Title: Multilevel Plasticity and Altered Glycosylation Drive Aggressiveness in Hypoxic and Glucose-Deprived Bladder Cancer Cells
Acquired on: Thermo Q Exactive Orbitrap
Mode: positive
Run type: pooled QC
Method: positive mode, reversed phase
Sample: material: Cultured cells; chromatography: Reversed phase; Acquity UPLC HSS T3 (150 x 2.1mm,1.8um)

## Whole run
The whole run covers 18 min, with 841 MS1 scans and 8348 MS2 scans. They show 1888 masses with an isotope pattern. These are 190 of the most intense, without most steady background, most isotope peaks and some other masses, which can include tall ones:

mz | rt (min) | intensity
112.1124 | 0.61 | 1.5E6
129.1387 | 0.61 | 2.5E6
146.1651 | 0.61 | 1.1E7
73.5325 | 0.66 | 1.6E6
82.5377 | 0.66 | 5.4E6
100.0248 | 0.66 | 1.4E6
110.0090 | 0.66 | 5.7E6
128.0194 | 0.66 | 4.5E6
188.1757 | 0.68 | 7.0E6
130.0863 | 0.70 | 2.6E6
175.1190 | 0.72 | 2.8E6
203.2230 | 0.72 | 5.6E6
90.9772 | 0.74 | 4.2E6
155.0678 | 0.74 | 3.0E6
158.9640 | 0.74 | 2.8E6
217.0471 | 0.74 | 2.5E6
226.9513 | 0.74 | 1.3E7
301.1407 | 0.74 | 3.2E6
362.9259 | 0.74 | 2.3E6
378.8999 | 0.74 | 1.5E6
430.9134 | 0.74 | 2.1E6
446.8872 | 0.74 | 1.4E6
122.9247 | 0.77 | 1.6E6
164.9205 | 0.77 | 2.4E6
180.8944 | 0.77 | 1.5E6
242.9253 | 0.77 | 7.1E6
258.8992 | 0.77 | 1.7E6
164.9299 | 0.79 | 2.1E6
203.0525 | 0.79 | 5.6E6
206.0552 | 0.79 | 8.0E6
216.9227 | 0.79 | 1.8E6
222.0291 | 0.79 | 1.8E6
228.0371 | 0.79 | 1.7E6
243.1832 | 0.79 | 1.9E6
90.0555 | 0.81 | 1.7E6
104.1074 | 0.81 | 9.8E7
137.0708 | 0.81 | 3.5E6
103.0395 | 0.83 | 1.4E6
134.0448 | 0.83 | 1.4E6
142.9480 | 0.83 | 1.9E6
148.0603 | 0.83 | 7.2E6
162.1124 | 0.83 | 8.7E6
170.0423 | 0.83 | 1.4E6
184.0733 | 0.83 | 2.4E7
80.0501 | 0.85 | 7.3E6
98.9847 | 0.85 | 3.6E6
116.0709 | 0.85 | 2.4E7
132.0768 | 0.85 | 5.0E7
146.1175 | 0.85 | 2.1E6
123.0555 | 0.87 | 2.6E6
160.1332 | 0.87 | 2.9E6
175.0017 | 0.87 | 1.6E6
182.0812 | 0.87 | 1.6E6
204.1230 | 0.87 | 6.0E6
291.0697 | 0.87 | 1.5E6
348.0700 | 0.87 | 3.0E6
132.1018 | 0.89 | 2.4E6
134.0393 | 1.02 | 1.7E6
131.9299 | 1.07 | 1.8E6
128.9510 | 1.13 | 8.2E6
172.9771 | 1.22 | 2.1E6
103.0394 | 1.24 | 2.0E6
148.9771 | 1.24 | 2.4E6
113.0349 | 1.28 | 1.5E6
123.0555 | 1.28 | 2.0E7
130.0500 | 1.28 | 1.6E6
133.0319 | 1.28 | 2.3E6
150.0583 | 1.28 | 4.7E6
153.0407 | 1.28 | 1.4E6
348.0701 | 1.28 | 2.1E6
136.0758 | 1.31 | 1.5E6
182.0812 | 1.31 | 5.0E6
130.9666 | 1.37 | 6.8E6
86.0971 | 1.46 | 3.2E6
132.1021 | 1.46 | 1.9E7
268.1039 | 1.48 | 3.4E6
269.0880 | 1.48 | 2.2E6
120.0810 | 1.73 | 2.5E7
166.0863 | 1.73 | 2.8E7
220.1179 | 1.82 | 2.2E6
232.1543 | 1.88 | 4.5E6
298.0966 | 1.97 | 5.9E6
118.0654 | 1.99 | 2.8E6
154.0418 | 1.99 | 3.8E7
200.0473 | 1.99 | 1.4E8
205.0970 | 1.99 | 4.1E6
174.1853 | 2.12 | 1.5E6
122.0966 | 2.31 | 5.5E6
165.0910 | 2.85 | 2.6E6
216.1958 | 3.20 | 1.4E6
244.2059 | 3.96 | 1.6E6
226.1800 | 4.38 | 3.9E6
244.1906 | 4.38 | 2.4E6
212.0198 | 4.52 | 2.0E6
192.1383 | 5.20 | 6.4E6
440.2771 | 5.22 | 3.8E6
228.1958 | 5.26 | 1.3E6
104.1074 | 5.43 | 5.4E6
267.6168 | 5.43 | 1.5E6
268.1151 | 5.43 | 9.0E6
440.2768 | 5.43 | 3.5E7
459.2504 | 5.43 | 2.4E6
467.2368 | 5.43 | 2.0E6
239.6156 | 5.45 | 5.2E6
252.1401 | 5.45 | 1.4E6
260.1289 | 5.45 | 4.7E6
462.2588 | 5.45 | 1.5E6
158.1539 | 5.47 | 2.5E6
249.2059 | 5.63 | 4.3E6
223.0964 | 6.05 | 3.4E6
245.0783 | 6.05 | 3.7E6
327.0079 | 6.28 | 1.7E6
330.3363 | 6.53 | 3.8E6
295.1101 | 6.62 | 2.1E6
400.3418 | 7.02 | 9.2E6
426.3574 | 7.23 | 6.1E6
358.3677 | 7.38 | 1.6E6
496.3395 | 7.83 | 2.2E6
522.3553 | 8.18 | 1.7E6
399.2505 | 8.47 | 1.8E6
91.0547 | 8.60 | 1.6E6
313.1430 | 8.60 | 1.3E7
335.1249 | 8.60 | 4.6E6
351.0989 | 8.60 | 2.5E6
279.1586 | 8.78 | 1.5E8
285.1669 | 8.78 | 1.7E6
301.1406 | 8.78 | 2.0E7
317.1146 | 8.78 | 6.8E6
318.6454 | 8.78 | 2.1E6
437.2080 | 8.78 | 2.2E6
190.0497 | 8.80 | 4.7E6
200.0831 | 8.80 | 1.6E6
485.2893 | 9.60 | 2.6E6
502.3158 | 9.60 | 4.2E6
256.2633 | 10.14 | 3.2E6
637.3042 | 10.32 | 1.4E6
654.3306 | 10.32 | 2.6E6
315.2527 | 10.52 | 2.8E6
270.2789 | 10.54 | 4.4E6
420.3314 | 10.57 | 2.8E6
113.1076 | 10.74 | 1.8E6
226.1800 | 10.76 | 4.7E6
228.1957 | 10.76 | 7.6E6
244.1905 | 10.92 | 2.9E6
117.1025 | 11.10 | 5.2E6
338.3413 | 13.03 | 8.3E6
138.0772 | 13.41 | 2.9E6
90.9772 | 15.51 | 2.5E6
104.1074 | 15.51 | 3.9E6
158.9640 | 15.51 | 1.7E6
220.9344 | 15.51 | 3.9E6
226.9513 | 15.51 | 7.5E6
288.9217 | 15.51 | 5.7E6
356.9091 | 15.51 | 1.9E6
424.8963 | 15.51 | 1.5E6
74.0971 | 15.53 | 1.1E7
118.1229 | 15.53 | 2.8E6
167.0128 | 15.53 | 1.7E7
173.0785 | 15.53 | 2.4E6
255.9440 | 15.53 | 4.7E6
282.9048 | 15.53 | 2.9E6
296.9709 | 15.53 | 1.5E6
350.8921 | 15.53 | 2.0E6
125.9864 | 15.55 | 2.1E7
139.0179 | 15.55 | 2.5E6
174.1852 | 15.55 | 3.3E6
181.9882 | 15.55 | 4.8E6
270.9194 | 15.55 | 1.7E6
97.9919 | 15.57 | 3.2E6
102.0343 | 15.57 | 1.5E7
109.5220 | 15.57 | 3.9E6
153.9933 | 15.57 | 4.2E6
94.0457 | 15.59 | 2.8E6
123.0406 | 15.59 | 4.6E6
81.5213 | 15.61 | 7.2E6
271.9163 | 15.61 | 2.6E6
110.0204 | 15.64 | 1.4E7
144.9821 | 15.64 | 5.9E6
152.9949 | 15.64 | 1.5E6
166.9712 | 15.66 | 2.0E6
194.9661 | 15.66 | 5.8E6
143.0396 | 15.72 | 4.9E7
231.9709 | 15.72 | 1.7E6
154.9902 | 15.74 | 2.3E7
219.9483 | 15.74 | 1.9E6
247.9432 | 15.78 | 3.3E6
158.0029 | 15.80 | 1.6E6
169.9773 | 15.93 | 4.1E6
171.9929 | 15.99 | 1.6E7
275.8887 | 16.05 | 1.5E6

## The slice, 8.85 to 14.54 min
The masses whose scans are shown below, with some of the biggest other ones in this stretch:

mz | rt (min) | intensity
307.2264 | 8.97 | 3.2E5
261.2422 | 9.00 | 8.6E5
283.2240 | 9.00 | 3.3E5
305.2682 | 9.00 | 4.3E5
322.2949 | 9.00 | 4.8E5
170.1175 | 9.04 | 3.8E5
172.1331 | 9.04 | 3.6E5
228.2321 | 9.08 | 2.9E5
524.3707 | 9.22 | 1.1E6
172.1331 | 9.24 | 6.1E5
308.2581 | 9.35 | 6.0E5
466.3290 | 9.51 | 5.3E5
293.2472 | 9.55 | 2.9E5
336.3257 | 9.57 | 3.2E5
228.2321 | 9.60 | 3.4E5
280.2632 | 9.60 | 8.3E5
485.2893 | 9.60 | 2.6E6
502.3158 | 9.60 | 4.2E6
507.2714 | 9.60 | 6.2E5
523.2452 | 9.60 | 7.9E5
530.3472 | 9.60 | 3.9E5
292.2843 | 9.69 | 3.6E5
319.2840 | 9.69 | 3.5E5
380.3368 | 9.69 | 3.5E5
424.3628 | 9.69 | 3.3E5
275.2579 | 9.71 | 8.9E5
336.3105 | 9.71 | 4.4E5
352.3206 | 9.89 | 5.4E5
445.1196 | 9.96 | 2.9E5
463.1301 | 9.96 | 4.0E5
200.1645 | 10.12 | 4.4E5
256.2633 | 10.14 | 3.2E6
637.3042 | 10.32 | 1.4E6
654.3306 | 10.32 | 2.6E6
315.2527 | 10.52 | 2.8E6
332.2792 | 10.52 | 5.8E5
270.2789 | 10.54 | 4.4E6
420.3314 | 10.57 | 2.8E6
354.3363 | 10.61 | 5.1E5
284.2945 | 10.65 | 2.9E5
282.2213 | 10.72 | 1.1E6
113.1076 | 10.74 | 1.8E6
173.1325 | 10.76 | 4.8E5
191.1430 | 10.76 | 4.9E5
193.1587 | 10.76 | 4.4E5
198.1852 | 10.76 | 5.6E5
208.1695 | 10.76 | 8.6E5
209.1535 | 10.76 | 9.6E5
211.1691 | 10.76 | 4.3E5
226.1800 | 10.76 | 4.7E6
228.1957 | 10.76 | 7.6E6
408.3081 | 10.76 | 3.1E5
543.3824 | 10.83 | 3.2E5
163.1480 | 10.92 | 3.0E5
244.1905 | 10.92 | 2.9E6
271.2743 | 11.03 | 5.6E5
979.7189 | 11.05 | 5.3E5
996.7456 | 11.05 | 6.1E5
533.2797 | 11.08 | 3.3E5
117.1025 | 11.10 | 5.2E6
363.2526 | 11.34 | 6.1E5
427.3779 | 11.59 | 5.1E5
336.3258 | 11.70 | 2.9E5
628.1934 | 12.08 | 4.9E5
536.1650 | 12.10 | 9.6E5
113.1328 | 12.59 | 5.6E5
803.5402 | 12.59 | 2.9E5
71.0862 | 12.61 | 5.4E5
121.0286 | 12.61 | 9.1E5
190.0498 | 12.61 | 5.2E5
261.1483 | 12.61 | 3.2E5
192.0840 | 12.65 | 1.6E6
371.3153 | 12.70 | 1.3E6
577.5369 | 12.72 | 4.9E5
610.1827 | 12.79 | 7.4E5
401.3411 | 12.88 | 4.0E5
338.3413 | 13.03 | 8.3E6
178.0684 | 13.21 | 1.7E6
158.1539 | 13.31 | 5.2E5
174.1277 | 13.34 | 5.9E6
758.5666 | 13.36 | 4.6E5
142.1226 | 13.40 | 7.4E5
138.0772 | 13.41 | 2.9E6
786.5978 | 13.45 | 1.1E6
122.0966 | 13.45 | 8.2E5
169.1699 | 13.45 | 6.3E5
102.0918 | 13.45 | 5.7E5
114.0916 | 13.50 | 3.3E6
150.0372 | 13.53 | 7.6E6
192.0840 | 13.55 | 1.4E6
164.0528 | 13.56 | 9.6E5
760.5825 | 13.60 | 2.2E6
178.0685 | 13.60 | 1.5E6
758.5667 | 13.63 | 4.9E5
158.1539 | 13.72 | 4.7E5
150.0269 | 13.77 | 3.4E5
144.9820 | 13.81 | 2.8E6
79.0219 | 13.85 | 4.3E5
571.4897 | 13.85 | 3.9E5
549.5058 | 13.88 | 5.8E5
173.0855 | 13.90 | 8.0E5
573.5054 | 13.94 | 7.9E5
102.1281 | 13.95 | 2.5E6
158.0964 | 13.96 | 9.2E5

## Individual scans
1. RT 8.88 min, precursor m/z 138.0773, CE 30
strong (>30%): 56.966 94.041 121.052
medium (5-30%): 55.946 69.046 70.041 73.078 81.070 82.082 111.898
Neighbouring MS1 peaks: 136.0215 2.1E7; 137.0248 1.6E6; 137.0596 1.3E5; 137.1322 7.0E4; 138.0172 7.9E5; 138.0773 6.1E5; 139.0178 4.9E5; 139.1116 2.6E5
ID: Composition C5H8N5+; not identified further.

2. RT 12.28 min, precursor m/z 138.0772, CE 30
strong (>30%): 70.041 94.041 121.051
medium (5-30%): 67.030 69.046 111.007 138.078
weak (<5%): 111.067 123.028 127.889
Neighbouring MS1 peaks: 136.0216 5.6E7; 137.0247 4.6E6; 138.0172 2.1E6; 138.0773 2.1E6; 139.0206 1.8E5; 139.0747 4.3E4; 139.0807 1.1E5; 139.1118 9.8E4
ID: Peaks explained: 121.051 C5H5N4+, 94.041 C4H4N3+, 69.046 C3H5N2+. Likely formula C5H7N5 ([M+H]+, ion C5H8N5+). The spectrum may be mixed.

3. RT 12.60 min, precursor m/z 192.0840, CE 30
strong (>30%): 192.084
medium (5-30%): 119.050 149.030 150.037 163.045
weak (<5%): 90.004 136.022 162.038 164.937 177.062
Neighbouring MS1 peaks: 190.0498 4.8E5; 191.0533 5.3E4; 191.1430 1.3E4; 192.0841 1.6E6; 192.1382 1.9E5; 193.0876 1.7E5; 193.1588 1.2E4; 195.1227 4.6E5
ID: Composition C11H14NS+; not identified further.

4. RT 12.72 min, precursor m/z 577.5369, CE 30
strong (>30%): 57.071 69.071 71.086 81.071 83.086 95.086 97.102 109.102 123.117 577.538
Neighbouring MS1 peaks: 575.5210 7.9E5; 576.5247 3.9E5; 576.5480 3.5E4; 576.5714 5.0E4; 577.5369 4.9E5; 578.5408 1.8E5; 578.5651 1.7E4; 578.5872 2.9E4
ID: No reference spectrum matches. Ranked ion formulas (unconfirmed): C38H73OS+, score 0.24. By mass alone: 109.102 C8H13+, 95.086 C7H11+, 83.086 C6H11+, 81.071 C6H9+, 69.071 C5H9+.

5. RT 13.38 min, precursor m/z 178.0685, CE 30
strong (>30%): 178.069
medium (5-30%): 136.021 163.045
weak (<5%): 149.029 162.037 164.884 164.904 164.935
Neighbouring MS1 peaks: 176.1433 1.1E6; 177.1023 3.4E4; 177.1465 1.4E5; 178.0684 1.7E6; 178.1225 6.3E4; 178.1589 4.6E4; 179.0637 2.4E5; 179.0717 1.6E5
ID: Likely formula C10H11NS ([M+H]+, ion C10H12NS+).
Chance of each structure for C10H11NS [M+H]+: 2-propan-2-yl-1,3-benzothiazole, CC(C)c1nc2ccccc2s1: 7%; 2-propan-2-ylthieno[2,3-b]pyridine, CC(C)c1cc2cccnc2s1: 4%; none of these: 89%

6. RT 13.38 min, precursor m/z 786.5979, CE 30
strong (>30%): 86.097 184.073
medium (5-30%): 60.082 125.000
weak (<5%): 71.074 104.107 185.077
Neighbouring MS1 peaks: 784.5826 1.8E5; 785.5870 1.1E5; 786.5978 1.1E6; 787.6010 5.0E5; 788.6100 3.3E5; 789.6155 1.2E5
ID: phosphatidylcholine; PC 36:2; C44H84NO8P; [M+H]+.

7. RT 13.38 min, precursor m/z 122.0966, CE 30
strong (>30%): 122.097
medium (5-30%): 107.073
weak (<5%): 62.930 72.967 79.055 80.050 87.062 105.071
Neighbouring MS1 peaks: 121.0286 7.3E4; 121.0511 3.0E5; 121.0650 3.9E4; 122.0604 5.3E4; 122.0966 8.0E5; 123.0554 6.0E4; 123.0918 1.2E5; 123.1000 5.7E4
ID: Likely formula C8H11N ([M+H]+, ion C8H12N+).

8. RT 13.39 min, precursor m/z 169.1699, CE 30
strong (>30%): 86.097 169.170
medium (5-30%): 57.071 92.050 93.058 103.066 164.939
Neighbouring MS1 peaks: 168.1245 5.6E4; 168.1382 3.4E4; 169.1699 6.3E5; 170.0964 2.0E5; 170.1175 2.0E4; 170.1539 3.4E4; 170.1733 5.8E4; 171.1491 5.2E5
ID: Assigned product ions: 86.097 C5H12N+, 57.071 C4H9+. Composition C10H21N2+; not identified further.

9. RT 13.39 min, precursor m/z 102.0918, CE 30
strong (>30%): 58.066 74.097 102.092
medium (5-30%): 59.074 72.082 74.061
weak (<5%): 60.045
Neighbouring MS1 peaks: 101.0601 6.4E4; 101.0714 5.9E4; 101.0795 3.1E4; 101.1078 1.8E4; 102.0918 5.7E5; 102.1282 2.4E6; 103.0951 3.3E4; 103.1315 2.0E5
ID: Composition C5H12NO+; not identified further.

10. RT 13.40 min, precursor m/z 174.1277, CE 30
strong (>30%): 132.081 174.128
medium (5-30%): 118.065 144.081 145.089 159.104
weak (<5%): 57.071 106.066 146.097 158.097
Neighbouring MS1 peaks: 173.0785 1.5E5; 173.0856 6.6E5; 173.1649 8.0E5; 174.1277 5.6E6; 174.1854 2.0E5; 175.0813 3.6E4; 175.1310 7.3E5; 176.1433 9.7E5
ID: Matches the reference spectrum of 2,2,4-Trimethyl-1,2-dihydroquinoline. Formula C12H15N, ion [M+H]+, structure C1(C)=CC(C)(C)Nc2ccccc21.

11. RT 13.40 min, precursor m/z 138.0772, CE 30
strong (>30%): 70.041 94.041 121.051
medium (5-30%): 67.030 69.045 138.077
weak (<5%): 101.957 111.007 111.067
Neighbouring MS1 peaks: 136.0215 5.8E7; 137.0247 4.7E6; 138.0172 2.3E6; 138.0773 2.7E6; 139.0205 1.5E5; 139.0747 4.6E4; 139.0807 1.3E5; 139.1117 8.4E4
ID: Fragment formulas: 121.051 C5H5N4+, 94.041 C4H4N3+, 69.045 C3H5N2+, 67.030 C3H3N2+. Likely formula C5H7N5 ([M+H]+, ion C5H8N5+).

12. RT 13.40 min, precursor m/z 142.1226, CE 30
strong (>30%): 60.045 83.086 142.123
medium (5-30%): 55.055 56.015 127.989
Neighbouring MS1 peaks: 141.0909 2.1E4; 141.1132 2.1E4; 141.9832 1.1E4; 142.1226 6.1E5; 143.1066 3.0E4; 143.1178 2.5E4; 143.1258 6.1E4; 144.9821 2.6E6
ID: Likely formula C8H15NO ([M+H]+, ion C8H16NO+).
Chance of each structure for C8H15NO [M+H]+: N-Cyclohexylacetamide, CC(=O)NC1CCCCC1: 47%; none of these: 53%

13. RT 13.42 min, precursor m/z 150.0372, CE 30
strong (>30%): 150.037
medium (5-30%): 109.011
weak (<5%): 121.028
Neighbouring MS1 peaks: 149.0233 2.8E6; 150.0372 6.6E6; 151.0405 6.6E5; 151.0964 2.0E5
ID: Composition C8H8NS+; not identified further.

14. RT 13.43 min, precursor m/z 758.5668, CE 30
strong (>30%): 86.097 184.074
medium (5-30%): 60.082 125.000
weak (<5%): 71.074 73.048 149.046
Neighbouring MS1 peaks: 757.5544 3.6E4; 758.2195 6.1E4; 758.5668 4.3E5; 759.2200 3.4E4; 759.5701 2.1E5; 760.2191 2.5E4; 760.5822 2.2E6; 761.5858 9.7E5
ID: PC 34:2, C42H80NO8P, [M+H]+; phosphatidylcholine by its class-specific fragments.

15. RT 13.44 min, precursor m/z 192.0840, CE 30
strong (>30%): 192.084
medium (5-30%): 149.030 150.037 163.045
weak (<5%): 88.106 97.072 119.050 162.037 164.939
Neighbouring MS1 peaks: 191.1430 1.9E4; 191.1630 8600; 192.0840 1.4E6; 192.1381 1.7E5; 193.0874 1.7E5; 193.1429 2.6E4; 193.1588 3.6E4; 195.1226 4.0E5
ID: Composition C11H14NS+; not identified further.

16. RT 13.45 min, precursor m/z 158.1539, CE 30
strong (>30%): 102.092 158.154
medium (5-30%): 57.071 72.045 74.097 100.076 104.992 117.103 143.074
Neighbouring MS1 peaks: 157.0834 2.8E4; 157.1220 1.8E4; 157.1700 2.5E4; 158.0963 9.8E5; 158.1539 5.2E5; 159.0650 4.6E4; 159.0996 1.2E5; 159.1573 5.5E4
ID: Peaks explained: 102.092 C5H12NO+, 74.097 C4H12N+. Likely formula C9H19NO ([M+H]+, ion C9H20NO+).
Chance of each structure for C9H19NO [M+H]+: isovaleryl diethylamide, CCN(CC)C(=O)CC(C)C: 9%; N,N-diethylpentanamide, CCCCC(=O)N(CC)CC: 4%; N-(2-methylpropyl)pentanamide, CCCCC(=O)NCC(C)C: 3%; none of these: 84%

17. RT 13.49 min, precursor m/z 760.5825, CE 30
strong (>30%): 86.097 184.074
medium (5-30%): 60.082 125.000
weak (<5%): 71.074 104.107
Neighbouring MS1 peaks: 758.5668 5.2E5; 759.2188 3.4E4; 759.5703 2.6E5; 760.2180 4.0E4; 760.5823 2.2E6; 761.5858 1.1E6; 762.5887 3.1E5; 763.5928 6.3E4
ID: phosphatidylcholine; PC 34:1; C42H82NO8P; [M+H]+. Only the total of carbons and double bonds is known.

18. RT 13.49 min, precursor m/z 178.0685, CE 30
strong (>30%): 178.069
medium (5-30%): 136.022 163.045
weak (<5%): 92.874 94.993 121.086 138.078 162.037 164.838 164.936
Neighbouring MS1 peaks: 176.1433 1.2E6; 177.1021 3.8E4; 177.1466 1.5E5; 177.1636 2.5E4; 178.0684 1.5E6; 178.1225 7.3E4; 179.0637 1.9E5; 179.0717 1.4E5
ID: Peaks explained: 162.037 C9H8NS+, 136.022 C7H6NS+. Likely formula C10H11NS ([M+H]+, ion C10H12NS+).
Chance of each structure for C10H11NS [M+H]+: 2-propan-2-yl-1,3-benzothiazole, CC(C)c1nc2ccccc2s1: 7%; 2-propan-2-ylthieno[2,3-b]pyridine, CC(C)c1cc2cccnc2s1: 4%; none of these: 89%

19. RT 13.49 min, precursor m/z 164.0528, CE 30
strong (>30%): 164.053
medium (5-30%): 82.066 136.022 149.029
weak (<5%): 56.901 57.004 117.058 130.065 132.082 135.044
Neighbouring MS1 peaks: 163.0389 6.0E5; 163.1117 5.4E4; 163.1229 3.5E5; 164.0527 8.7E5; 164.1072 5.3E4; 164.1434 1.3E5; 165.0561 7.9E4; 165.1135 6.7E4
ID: Fragments: 136.022 C7H6NS+, 132.082 C9H10N+, 130.065 C9H8N+, 82.066 C5H8N+. Likely formula C9H9NS ([M+H]+, ion C9H10NS+).
Chance of each structure for C9H9NS [M+H]+: 2-ethyl-1,3-benzothiazole, CCc1nc2ccccc2s1: 21%; none of these: 79%

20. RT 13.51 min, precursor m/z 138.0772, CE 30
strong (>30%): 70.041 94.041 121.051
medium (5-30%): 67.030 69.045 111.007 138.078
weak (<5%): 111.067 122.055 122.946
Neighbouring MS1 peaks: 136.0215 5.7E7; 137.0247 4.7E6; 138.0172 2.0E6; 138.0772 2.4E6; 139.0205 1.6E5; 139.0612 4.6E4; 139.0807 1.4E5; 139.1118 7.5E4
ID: Likely formula C5H7N5 ([M+H]+, ion C5H8N5+).

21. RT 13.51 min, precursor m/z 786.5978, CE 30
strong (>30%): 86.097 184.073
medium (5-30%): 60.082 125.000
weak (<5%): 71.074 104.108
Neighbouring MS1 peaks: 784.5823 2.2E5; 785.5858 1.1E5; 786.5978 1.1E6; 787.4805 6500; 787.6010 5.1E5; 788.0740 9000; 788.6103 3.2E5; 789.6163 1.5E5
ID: Fragments are those of a phosphatidylcholine. Mass fits PC 36:2, C44H84NO8P, as [M+H]+. Sum composition; the individual chains are not resolved.

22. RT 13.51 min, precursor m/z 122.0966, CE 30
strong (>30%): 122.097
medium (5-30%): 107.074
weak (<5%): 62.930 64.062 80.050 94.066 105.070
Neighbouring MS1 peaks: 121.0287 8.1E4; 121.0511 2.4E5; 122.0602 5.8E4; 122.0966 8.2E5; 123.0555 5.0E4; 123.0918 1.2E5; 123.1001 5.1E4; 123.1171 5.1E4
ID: Assigned ions: 105.070 C8H9+, 94.066 C6H8N+, 80.050 C5H6N+. Likely formula C8H11N ([M+H]+, ion C8H12N+).
Chance of each structure for C8H11N [M+H]+: 2,3-Xylidine, Cc1cccc(N)c1C: 18%; 3,4-Dimethylaniline, Cc1ccc(N)cc1C: 6%; 3,5-Xylidine, Cc1cc(C)cc(N)c1: 5%; 2,5-Xylidine, Cc1ccc(C)c(N)c1: 3%; none of these: 68%

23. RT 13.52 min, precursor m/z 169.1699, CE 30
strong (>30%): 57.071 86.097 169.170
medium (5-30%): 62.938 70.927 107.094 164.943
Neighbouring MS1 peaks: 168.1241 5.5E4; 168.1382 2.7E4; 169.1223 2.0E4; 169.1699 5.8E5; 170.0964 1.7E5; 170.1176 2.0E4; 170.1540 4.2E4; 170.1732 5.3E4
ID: Assigned product ions: 86.097 C5H12N+, 57.071 C4H9+. Composition C10H21N2+; not identified further.

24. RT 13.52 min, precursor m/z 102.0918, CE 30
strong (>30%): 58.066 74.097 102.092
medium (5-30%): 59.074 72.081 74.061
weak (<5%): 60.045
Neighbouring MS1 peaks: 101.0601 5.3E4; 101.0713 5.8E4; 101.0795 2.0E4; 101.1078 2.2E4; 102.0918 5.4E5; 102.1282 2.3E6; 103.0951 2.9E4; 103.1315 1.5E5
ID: Composition C5H12NO+; not identified further.

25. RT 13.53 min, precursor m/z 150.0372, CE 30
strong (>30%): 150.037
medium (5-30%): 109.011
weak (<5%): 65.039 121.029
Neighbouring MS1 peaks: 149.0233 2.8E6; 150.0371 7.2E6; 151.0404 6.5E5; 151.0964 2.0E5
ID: Composition C8H8NS+; not identified further.

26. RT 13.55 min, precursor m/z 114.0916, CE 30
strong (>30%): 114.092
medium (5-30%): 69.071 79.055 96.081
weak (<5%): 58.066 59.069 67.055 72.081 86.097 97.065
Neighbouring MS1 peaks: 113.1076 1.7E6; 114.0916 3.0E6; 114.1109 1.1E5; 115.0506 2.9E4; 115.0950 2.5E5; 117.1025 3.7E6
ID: Fragment formulas: 97.065 C6H9O+, 96.081 C6H10N+, 79.055 C6H7+, 72.081 C4H10N+, 69.071 C5H9+, 58.066 C3H8N+. Composition C6H12NO+; not identified further.

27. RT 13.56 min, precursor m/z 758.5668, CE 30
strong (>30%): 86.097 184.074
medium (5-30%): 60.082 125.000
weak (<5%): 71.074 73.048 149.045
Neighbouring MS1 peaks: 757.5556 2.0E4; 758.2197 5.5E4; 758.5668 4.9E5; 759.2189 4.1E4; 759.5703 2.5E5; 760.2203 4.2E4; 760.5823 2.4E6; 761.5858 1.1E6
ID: PC 34:2, C42H80NO8P, [M+H]+; phosphatidylcholine by its class-specific fragments. Only the total of carbons and double bonds is known.

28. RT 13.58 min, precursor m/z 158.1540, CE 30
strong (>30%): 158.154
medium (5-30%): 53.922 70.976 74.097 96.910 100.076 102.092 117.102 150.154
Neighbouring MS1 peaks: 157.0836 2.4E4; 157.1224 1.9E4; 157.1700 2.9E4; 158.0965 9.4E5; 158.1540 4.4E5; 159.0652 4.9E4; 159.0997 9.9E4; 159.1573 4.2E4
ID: Composition C9H20NO+; not identified further.
Chance of each structure for C9H19NO [M+H]+: N-(2-methylpropyl)pentanamide, CCCCC(=O)NCC(C)C: 9%; N-butylpentanamide, CCCCNC(=O)CCCC: 6%; 2-ethyl-N,3-dimethylpentanamide, CCC(C)C(CC)C(=O)NC: 5%; 3-methyl-N-(2-methylpropyl)butanamide, CC(C)CNC(=O)CC(C)C: 4%; none of these: 76%

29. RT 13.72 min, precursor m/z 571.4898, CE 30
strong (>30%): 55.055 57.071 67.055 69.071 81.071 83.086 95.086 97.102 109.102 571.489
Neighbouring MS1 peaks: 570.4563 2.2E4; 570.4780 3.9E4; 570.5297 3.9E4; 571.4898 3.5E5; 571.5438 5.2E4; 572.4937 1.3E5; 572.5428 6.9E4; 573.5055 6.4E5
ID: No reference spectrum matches. No confident formula. By mass alone: 109.102 C8H13+, 95.086 C7H11+, 81.071 C6H9+, 69.071 C5H9+, 57.071 C4H9+.

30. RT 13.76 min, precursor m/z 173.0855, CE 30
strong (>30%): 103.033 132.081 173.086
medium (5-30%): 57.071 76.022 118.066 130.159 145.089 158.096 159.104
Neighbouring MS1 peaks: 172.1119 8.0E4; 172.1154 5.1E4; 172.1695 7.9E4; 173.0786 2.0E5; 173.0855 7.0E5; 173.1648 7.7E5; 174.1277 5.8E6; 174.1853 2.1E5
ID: Fragments: 103.033 C3H7N2S+, 57.071 C4H9+. Tentative composition C6H13N4S+. The spectrum may be mixed.

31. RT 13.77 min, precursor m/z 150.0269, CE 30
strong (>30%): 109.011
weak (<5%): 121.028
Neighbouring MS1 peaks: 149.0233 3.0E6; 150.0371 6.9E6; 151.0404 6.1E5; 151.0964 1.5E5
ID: Tentative composition C8H5O3+. What was isolated is the M+1 isotope of that ion. The spectrum may be mixed.

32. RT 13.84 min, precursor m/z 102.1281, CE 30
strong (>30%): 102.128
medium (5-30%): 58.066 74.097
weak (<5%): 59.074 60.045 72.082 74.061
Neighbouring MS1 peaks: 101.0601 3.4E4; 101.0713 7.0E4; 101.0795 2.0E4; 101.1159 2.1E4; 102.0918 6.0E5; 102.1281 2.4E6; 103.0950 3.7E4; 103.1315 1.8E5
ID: [M+H]+ of C6H15N, probably Triethylamine, CCN(CC)CC.
Chance of each structure for C6H15N [M+H]+: Triethylamine, CCN(CC)CC: 76%; none of these: 24%

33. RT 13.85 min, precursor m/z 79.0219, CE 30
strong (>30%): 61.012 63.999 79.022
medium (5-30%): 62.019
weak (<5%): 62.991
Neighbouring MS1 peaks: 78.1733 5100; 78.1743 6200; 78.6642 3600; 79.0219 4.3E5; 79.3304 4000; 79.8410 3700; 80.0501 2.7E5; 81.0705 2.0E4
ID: Tentative composition C2H7OS+.
Chance of each structure for C2H6OS [M+H]+: Dimethyl sulfoxide, C[S+](C)[O-]: 41%; 2-Mercaptoethanol, OCCS: 4%; none of these: 55%

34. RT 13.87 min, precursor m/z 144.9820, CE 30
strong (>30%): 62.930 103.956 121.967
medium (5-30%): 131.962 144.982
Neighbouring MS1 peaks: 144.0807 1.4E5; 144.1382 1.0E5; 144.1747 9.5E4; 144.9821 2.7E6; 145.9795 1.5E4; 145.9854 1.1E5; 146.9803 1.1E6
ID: Likely inorganic or metal-containing ion.

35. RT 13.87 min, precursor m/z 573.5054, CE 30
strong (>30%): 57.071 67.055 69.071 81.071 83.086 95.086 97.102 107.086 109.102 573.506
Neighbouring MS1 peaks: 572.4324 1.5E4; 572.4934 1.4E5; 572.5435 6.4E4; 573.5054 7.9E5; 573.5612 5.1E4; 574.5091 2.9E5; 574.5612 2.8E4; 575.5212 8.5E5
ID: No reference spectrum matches. No confident formula. By mass alone: 109.102 C8H13+, 95.086 C7H11+, 81.071 C6H9+, 69.071 C5H9+, 57.071 C4H9+.

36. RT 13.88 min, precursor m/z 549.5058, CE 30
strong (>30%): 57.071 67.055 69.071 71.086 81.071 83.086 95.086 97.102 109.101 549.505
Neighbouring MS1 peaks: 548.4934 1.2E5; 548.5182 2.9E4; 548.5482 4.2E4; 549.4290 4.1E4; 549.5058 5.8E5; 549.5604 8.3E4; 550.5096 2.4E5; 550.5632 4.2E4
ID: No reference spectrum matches. No confident formula. By mass alone: 109.101 C8H13+, 95.086 C7H11+, 81.071 C6H9+, 69.071 C5H9+, 57.071 C4H9+.

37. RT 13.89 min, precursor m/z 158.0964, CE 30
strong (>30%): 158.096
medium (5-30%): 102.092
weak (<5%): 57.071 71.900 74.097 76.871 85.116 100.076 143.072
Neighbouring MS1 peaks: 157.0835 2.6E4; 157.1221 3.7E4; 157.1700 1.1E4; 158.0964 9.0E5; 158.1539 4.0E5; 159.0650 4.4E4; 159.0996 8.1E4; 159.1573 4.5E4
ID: Tentative composition C11H12N+. This scan alone may not settle the call.

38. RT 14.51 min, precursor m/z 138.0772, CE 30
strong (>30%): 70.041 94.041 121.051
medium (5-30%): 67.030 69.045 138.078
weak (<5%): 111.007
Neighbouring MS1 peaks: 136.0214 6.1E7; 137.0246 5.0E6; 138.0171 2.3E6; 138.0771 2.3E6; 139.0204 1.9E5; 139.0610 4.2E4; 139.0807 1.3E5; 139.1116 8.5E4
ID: Likely formula C5H7N5 ([M+H]+, ion C5H8N5+). The spectrum may be mixed.

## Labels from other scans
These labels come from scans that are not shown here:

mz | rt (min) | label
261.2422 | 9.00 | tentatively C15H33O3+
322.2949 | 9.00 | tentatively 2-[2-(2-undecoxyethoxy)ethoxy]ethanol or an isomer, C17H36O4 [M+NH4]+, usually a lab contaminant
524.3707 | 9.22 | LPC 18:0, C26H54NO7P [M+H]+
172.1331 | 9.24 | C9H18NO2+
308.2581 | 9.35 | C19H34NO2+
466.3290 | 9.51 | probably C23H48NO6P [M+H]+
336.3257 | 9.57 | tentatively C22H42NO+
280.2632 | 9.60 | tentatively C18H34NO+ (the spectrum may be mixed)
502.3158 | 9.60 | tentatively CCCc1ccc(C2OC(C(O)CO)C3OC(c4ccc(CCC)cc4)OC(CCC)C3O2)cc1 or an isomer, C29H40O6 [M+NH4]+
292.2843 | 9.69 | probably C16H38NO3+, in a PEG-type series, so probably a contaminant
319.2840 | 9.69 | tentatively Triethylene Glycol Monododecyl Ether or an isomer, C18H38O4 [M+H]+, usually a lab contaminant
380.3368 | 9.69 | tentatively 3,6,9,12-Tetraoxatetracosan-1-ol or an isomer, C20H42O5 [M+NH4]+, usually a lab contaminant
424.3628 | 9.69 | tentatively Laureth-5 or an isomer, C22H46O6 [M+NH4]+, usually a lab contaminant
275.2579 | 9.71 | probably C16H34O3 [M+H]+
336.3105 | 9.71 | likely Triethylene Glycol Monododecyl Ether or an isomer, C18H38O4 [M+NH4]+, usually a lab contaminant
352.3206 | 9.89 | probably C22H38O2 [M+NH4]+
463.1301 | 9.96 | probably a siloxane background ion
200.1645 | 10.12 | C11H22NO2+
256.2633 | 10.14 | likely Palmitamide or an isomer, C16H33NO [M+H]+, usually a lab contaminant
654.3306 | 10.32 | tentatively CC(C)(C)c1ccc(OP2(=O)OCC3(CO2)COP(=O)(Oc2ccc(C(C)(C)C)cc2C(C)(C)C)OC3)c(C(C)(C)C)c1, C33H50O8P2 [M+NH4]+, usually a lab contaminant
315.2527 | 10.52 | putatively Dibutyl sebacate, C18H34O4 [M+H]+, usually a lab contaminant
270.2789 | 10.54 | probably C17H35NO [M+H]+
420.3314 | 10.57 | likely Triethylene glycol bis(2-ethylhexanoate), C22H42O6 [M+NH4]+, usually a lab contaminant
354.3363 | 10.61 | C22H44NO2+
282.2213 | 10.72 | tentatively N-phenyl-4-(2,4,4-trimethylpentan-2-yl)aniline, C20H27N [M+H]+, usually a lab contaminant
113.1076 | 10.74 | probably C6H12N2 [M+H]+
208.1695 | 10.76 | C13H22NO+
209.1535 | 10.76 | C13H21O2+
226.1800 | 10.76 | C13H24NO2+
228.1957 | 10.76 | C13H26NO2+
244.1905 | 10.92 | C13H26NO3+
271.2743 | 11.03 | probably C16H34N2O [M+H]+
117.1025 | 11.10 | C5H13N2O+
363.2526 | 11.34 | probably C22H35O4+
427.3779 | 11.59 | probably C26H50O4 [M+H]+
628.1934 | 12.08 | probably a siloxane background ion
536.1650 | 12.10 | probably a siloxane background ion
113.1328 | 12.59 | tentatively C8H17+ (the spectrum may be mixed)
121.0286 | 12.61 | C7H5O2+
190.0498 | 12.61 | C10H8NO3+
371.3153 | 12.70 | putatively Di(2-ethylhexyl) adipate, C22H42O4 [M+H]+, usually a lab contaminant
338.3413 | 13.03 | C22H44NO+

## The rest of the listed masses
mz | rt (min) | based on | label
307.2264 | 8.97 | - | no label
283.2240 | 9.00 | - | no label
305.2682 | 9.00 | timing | probably [M+H]+ of the molecule that gives 322.2949 (tentatively 2-[2-(2-undecoxyethoxy)ethoxy]ethanol or an isomer), usually a lab contaminant
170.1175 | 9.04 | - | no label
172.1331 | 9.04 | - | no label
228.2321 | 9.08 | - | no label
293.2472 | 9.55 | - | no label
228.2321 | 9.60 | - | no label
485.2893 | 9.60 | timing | probably [M+H]+ of the molecule that gives 502.3158 (C29H40O6)
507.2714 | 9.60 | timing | probably [M+Na]+ of the molecule that gives 502.3158 (C29H40O6)
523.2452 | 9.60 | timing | probably [M+K]+ of the molecule that gives 502.3158 (C29H40O6)
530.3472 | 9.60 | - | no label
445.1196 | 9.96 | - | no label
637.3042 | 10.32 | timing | probably [M+H]+ of the molecule that gives 654.3306 (C33H50O8P2), usually a lab contaminant
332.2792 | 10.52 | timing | probably [M+NH4]+ of the molecule that gives 315.2527 (putatively Dibutyl sebacate), usually a lab contaminant
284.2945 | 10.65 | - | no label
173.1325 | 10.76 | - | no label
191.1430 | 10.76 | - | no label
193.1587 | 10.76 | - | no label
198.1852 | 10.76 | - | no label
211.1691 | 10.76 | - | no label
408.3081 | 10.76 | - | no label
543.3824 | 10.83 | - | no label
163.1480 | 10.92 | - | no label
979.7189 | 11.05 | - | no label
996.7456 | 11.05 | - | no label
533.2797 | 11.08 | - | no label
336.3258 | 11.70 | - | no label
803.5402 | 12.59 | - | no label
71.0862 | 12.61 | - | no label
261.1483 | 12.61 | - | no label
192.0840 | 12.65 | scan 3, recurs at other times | C11H14NS+ (perhaps background, or a peak's tail)
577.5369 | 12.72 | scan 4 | no label
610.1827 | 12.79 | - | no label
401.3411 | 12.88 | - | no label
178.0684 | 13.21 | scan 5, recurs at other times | probably C10H11NS [M+H]+ (perhaps background, or a peak's tail)
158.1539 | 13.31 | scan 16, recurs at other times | probably C9H19NO [M+H]+ (perhaps background, or a peak's tail)
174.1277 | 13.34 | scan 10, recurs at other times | putatively 2,2,4-Trimethyl-1,2-dihydroquinoline, C12H15N [M+H]+, usually a lab contaminant (perhaps background, or a peak's tail)
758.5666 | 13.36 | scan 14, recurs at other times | PC 34:2, C42H80NO8P [M+H]+ (perhaps background, or a peak's tail)
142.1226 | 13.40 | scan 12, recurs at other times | probably C8H15NO [M+H]+ (perhaps background, or a peak's tail)
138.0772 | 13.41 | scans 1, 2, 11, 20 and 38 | probably C5H7N5 [M+H]+ (the spectrum may be mixed)
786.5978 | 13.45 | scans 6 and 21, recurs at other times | PC 36:2, C44H84NO8P [M+H]+ (perhaps background, or a peak's tail)
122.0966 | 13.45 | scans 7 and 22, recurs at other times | probably C8H11N [M+H]+ (perhaps background, or a peak's tail)
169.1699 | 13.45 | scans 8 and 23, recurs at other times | C10H21N2+ (perhaps background, or a peak's tail)
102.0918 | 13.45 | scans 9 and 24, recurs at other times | C5H12NO+ (perhaps background, or a peak's tail)
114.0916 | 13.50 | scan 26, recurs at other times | C6H12NO+ (perhaps background, or a peak's tail)
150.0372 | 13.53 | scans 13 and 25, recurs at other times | C8H8NS+ (perhaps background, or a peak's tail)
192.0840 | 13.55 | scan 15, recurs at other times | C11H14NS+ (perhaps background, or a peak's tail)
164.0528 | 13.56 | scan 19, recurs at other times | probably C9H9NS [M+H]+ (perhaps background, or a peak's tail)
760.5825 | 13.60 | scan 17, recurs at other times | PC 34:1, C42H82NO8P [M+H]+ (perhaps background, or a peak's tail)
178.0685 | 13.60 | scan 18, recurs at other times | probably C10H11NS [M+H]+ (perhaps background, or a peak's tail)
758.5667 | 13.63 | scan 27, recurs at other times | PC 34:2, C42H80NO8P [M+H]+ (perhaps background, or a peak's tail)
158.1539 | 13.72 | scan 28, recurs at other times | C9H20NO+ (perhaps background, or a peak's tail)
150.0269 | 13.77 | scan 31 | perhaps an isotope peak of C8H5O3+
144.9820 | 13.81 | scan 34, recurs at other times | probably an inorganic or metal-containing ion (perhaps background, or a peak's tail)
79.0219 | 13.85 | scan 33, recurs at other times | tentatively C2H7OS+ (perhaps background, or a peak's tail)
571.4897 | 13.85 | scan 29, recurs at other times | no label (perhaps background, or a peak's tail)
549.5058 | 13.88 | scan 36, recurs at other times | no label (perhaps background, or a peak's tail)
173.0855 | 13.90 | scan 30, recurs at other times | tentatively C6H13N4S+ (the spectrum may be mixed) (perhaps background, or a peak's tail)
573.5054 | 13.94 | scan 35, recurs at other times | no label (perhaps background, or a peak's tail)
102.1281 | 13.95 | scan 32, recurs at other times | likely Triethylamine, C6H15N [M+H]+, usually a lab contaminant (perhaps background, or a peak's tail)
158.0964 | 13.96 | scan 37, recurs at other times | tentatively C11H12N+ (perhaps background, or a peak's tail)

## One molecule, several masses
- At 9.00 min, 2 masses probably come from one molecule, tentatively 2-[2-(2-undecoxyethoxy)ethoxy]ethanol or an isomer (C17H36O4), usually a lab contaminant: 322.2949 [M+NH4]+ and 305.2682 [M+H]+.
- At 9.60 min, 4 masses probably come from one molecule, tentatively CCCc1ccc(C2OC(C(O)CO)C3OC(c4ccc(CCC)cc4)OC(CCC)C3O2)cc1 or an isomer (C29H40O6): 502.3158 [M+NH4]+, 485.2893 [M+H]+, 507.2714 [M+Na]+ and 523.2452 [M+K]+.
- At 10.32 min, 2 masses probably come from one molecule, tentatively CC(C)(C)c1ccc(OP2(=O)OCC3(CO2)COP(=O)(Oc2ccc(C(C)(C)C)cc2C(C)(C)C)OC3)c(C(C)(C)C)c1 (C33H50O8P2), usually a lab contaminant: 654.3306 [M+NH4]+ and 637.3042 [M+H]+.
- At 10.52 min, 2 masses probably come from one molecule, putatively Dibutyl sebacate (C18H34O4), usually a lab contaminant: 315.2527 [M+H]+ and 332.2792 [M+NH4]+.